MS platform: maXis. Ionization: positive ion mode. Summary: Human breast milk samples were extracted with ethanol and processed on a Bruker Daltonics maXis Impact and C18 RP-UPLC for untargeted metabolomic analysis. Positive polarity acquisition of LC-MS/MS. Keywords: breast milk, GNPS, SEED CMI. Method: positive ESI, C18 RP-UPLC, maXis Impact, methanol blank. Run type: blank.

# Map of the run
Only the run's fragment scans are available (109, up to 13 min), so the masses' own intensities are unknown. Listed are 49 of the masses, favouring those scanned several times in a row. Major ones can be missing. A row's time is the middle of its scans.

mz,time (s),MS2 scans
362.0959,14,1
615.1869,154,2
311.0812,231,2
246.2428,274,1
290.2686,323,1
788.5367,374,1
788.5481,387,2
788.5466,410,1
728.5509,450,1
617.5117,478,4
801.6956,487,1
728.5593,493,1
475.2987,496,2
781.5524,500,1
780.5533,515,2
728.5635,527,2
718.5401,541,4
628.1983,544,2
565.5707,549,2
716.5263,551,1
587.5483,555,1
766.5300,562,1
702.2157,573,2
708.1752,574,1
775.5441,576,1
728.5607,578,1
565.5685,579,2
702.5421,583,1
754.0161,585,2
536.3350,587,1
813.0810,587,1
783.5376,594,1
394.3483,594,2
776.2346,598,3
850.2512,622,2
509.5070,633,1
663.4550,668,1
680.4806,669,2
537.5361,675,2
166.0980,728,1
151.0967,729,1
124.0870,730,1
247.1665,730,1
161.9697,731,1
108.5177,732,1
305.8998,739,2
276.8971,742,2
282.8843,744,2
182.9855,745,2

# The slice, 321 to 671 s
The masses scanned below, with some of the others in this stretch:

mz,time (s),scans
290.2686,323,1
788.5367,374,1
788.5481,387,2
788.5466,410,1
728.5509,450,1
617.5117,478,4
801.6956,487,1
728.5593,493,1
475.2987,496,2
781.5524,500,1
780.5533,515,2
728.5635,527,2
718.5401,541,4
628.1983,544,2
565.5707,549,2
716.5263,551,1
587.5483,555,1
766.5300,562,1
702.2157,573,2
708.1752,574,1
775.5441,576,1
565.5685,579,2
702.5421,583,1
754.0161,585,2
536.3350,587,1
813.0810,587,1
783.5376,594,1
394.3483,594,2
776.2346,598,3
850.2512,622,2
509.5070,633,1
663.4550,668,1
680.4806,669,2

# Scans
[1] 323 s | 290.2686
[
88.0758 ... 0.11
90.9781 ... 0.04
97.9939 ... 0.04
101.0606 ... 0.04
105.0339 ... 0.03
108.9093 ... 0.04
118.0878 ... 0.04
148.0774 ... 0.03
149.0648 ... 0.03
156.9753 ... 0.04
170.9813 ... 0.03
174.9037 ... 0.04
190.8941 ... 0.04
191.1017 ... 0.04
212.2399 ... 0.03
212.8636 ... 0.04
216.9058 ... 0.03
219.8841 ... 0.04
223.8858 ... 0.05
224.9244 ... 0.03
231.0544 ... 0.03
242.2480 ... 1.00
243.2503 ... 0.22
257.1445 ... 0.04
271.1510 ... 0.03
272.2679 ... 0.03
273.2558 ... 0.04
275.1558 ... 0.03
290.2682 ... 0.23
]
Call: Best ion formula, uncertain: C16H36NO3+. This scan alone may not settle the call. Confidence 0.88.
Fragment ions: 88.0758 = C4H10NO+; 242.2480 = C15H32NO+ (CH4O2 lost); 290.2682 = C16H36NO3+ (precursor)

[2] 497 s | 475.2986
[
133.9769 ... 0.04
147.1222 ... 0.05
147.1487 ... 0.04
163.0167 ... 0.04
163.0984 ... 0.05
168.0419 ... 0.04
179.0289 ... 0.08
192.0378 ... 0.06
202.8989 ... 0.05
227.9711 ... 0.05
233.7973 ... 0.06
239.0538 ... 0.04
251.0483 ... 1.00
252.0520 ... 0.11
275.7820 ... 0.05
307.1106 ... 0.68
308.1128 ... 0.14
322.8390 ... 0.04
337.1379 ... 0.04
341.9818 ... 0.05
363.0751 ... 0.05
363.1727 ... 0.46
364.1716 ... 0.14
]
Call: Composition C28H44O4P+; not identified further. This scan alone may not settle the call.

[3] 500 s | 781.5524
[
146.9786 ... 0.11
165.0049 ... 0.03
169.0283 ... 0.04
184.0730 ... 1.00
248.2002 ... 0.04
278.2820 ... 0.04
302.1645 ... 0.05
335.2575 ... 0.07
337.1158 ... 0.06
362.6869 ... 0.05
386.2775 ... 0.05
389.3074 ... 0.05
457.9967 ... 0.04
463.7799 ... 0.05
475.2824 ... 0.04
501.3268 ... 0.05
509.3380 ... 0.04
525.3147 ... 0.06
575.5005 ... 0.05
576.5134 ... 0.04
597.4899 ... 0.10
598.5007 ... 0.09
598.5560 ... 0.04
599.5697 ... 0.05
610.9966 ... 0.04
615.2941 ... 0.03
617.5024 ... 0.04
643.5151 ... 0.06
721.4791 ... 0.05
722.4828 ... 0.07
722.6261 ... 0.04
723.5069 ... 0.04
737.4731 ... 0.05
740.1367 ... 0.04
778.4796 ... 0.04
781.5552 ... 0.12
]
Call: A weak lead: PC 36:5, C44H78NO8P, [M+H]+. What was isolated is the M+1 isotope of that ion. Confidence 0.54.

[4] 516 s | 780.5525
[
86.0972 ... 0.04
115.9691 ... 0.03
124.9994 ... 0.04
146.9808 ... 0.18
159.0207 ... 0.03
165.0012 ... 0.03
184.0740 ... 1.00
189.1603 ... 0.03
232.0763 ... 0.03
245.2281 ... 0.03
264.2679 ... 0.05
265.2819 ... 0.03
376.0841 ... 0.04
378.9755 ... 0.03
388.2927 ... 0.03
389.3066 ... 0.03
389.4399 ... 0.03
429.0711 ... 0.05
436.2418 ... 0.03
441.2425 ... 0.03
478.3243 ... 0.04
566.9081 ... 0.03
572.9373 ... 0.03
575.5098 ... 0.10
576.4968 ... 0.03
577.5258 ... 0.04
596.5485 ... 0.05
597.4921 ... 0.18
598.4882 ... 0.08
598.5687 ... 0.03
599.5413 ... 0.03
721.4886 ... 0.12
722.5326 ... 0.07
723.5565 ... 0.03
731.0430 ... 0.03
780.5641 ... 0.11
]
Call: Best ion formula, uncertain: C42H80NNaO8P+. Confidence 0.62. Class: Glycerophospholipids.
Fragment ions: 86.0972 = C5H12N+; 146.9808 = C2H5NaO4P+; 264.2679 = C18H34N+

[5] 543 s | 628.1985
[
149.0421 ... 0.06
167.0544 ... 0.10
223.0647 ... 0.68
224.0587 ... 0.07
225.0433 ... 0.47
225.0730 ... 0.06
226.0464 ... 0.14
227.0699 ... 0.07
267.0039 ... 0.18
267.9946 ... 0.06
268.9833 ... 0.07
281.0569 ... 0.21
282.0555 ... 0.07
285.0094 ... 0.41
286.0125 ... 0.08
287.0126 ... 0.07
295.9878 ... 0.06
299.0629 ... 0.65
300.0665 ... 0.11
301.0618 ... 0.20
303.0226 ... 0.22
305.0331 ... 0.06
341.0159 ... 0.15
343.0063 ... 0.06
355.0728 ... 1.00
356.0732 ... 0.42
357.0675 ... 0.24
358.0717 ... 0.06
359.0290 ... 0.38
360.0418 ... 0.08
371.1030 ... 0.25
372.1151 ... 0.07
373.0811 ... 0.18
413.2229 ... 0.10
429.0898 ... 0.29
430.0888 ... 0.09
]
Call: Reads as siloxane background ion. Confidence 0.95.

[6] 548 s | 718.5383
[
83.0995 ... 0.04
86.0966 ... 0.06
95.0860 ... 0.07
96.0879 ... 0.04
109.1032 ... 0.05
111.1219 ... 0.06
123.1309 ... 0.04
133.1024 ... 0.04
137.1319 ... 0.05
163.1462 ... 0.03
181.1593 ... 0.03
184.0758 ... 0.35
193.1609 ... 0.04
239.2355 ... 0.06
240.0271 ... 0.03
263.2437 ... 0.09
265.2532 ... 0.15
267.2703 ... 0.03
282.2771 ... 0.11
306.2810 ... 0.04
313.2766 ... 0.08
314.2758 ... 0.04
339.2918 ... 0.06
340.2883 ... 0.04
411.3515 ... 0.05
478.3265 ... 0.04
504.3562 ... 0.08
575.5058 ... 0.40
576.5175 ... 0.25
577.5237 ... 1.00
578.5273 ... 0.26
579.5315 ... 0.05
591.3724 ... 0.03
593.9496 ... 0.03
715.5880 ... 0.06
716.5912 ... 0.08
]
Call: Composition C39H77NO8P+; not identified further.

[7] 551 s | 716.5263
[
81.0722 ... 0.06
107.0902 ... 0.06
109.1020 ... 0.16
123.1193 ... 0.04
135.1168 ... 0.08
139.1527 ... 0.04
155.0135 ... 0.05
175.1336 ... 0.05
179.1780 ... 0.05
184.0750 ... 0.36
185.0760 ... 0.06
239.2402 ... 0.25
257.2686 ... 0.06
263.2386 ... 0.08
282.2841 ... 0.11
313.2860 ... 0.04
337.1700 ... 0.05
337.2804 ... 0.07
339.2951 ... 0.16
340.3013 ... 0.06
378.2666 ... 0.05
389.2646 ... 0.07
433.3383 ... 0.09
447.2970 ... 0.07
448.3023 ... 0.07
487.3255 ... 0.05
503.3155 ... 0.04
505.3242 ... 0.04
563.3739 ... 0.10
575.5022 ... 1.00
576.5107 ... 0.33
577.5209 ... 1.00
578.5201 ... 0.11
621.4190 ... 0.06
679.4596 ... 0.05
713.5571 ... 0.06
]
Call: Composition C39H75NO8P+; not identified further. Confidence 0.97. Class: Glycerophospholipids. This scan alone may not settle the call.
Fragment ions: 109.1020 = C8H13+; 135.1168 = C10H15+; 175.1336 = C9H19O3+; 184.0750 = C12H10NO+; 503.3155 = C26H48O7P+; 575.5022 = C37H67O4+; 576.5107 = C33H71NO4P+; 577.5209 = C37H69O4+

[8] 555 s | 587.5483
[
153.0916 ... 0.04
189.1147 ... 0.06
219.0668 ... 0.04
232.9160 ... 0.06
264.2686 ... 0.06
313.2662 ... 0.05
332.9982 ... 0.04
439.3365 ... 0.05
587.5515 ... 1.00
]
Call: Composition C36H72N2NaO2+; not identified further. Another ion of the same compound would help confirm this.

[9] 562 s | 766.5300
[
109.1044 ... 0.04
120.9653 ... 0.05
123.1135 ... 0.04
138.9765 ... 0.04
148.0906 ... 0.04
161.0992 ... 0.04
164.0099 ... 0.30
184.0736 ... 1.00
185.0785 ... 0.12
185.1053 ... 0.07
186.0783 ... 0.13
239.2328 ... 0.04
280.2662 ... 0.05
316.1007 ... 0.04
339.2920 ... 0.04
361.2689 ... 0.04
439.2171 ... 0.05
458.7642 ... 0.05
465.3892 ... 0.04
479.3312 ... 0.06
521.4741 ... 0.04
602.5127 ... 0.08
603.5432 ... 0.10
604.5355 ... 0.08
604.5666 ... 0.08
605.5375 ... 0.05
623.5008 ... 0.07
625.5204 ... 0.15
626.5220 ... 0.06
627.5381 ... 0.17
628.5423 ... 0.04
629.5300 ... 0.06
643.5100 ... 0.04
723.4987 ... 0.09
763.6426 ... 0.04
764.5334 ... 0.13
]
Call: Best ion formula, uncertain: C43H75NO8P+.

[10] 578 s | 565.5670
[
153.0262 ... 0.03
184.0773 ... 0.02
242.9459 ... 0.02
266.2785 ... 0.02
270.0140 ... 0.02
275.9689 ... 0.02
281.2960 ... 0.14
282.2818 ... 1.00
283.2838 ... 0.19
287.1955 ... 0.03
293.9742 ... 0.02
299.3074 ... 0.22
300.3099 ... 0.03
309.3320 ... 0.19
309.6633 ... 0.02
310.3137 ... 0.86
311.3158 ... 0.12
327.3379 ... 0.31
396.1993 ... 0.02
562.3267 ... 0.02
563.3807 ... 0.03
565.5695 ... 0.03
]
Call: Best ion formula, uncertain: C36H73N2O2+. The call may need more than this one scan.

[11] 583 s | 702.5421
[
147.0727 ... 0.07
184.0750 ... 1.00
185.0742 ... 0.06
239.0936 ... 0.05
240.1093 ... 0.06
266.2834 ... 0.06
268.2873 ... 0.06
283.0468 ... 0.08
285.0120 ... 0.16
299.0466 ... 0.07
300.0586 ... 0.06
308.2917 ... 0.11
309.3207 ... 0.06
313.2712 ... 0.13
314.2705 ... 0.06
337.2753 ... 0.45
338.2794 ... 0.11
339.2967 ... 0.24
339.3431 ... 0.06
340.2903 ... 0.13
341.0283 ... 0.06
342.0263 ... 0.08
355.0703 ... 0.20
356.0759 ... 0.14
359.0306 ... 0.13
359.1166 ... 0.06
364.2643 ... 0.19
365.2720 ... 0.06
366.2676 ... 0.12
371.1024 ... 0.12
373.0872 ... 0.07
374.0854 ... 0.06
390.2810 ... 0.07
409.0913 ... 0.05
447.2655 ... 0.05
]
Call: Best ion formula, uncertain: C39H77NO7P+.
Fragment ions: 184.0750 = C12H10NO+; 266.2834 = C18H36N+; 314.2705 = C18H36NO3+; 337.2753 = C21H37O3+; 364.2643 = C25H34NO+

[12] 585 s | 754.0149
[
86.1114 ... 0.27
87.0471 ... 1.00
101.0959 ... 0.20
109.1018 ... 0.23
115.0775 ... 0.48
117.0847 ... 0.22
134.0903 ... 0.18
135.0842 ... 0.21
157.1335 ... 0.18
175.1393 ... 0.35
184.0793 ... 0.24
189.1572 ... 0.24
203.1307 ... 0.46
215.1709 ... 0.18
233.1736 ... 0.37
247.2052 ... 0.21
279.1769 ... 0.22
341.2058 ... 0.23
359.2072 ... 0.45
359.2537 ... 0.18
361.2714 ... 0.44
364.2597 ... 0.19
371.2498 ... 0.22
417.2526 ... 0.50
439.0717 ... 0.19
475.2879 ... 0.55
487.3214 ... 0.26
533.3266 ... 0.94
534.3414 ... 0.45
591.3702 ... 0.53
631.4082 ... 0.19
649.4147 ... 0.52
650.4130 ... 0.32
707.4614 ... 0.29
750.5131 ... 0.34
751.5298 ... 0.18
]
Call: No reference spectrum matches. No confident formula. Fragments with one fitting formula: 157.1335 C8H17N2O+, 109.1018 C8H13+.

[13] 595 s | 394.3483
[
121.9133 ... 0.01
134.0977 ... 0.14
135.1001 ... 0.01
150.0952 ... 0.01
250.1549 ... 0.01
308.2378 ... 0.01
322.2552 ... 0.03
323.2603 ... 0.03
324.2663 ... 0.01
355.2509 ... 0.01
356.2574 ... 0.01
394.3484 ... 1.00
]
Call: Best ion formula, uncertain: C28H44N+. This scan alone may not settle the call.

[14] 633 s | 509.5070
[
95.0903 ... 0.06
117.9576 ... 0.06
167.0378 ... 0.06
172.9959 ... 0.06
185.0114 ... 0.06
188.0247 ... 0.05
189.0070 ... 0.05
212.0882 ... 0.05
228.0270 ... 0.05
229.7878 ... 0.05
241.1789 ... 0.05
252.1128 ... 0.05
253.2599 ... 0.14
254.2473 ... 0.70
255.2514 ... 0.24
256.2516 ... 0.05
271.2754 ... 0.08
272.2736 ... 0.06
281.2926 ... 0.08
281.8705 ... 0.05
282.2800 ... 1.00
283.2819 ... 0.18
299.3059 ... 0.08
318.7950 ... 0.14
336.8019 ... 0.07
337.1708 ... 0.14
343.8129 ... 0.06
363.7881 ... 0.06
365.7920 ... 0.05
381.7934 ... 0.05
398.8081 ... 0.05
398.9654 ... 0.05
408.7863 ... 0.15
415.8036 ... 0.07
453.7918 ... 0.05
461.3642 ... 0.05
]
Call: Best ion formula, uncertain: C32H65N2O2+. This scan alone may not settle the call. Confidence 0.76.
Fragment ions: 254.2473 = C16H32NO+; 271.2754 = C16H35N2O+; 282.2800 = C18H36NO+; 299.3059 = C18H39N2O+

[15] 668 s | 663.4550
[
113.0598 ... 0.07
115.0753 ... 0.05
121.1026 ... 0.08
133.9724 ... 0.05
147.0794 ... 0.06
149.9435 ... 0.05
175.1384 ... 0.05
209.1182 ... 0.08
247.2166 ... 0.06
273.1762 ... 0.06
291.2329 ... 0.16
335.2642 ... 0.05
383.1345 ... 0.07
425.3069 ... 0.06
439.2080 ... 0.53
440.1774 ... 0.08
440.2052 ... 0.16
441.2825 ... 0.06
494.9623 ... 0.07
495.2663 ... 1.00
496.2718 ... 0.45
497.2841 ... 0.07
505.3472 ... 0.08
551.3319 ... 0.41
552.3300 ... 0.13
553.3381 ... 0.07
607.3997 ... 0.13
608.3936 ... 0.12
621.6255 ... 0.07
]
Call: [M+H]+ of C42H63O4P, probably Tris(2,4-di-tert-butylphenyl)phosphate, CC(C)(C)c1ccc(OP(=O)(Oc2ccc(C(C)(C)C)cc2C(C)(C)C)Oc2ccc(C(C)(C)C)cc2C(C)(C)C)c(C(C)(C)C)c1.

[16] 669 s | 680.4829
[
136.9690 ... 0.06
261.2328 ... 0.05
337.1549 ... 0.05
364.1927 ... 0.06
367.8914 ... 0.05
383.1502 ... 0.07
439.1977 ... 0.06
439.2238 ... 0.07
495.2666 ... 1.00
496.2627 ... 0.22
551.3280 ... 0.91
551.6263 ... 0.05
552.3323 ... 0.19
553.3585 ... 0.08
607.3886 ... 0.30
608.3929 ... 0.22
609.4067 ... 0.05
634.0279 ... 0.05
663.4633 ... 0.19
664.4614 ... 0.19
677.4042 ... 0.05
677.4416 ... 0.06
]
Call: Comes out with scan 15, and the two masses fit one molecule, C42H63O4P, as [M+H]+ there and [M+NH4]+ here. That would make the ion C42H67NO4P+.
Fragment ions: 337.1549 = C18H26O4P+; 495.2666 = C30H40O4P+; 496.2627 = C29H39NO4P+; 551.3280 = C34H48O4P+; 607.3886 = C38H56O4P+ (C4H11N lost); 609.4067 = C38H58O4P+ (C4H9N lost); 664.4614 = C42H65O4P+•

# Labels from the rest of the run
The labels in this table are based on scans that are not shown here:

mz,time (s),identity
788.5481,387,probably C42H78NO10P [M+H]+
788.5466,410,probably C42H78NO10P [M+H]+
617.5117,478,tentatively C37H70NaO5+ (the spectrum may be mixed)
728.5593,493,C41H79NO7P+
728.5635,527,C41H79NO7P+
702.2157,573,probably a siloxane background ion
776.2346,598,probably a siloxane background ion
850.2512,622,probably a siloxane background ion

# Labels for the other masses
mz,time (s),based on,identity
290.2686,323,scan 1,tentatively C16H36NO3+
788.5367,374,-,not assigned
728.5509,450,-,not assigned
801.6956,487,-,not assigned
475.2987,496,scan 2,probably C28H44O4P+
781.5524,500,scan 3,perhaps an isotope peak of C44H79NO8P+
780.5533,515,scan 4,tentatively C42H80NNaO8P+
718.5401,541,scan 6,probably C39H77NO8P+
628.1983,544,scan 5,probably a siloxane background ion
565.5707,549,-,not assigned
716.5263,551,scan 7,probably C39H75NO8P+
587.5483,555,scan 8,probably C36H72N2NaO2+
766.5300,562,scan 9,perhaps an isotope peak of C43H75NO8P+
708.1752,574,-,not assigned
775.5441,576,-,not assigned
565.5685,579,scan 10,tentatively C36H73N2O2+
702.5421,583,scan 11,tentatively C39H77NO7P+
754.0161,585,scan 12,not assigned
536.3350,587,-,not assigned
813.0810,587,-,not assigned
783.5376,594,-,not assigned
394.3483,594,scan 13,tentatively C28H44N+
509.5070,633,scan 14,tentatively C32H65N2O2+
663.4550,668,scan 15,"likely Tris(2,4-di-tert-butylphenyl)phosphate, C42H63O4P [M+H]+, usually a lab contaminant"
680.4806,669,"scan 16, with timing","probably [M+NH4]+ of the molecule that gives 663.4550 (likely Tris(2,4-di-tert-butylphenyl)phosphate), usually a lab contaminant"

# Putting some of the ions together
- At 668 s, 2 masses probably come from one molecule, likely Tris(2,4-di-tert-butylphenyl)phosphate (C42H63O4P), usually a lab contaminant: 663.4550 [M+H]+ and 680.4806 [M+NH4]+.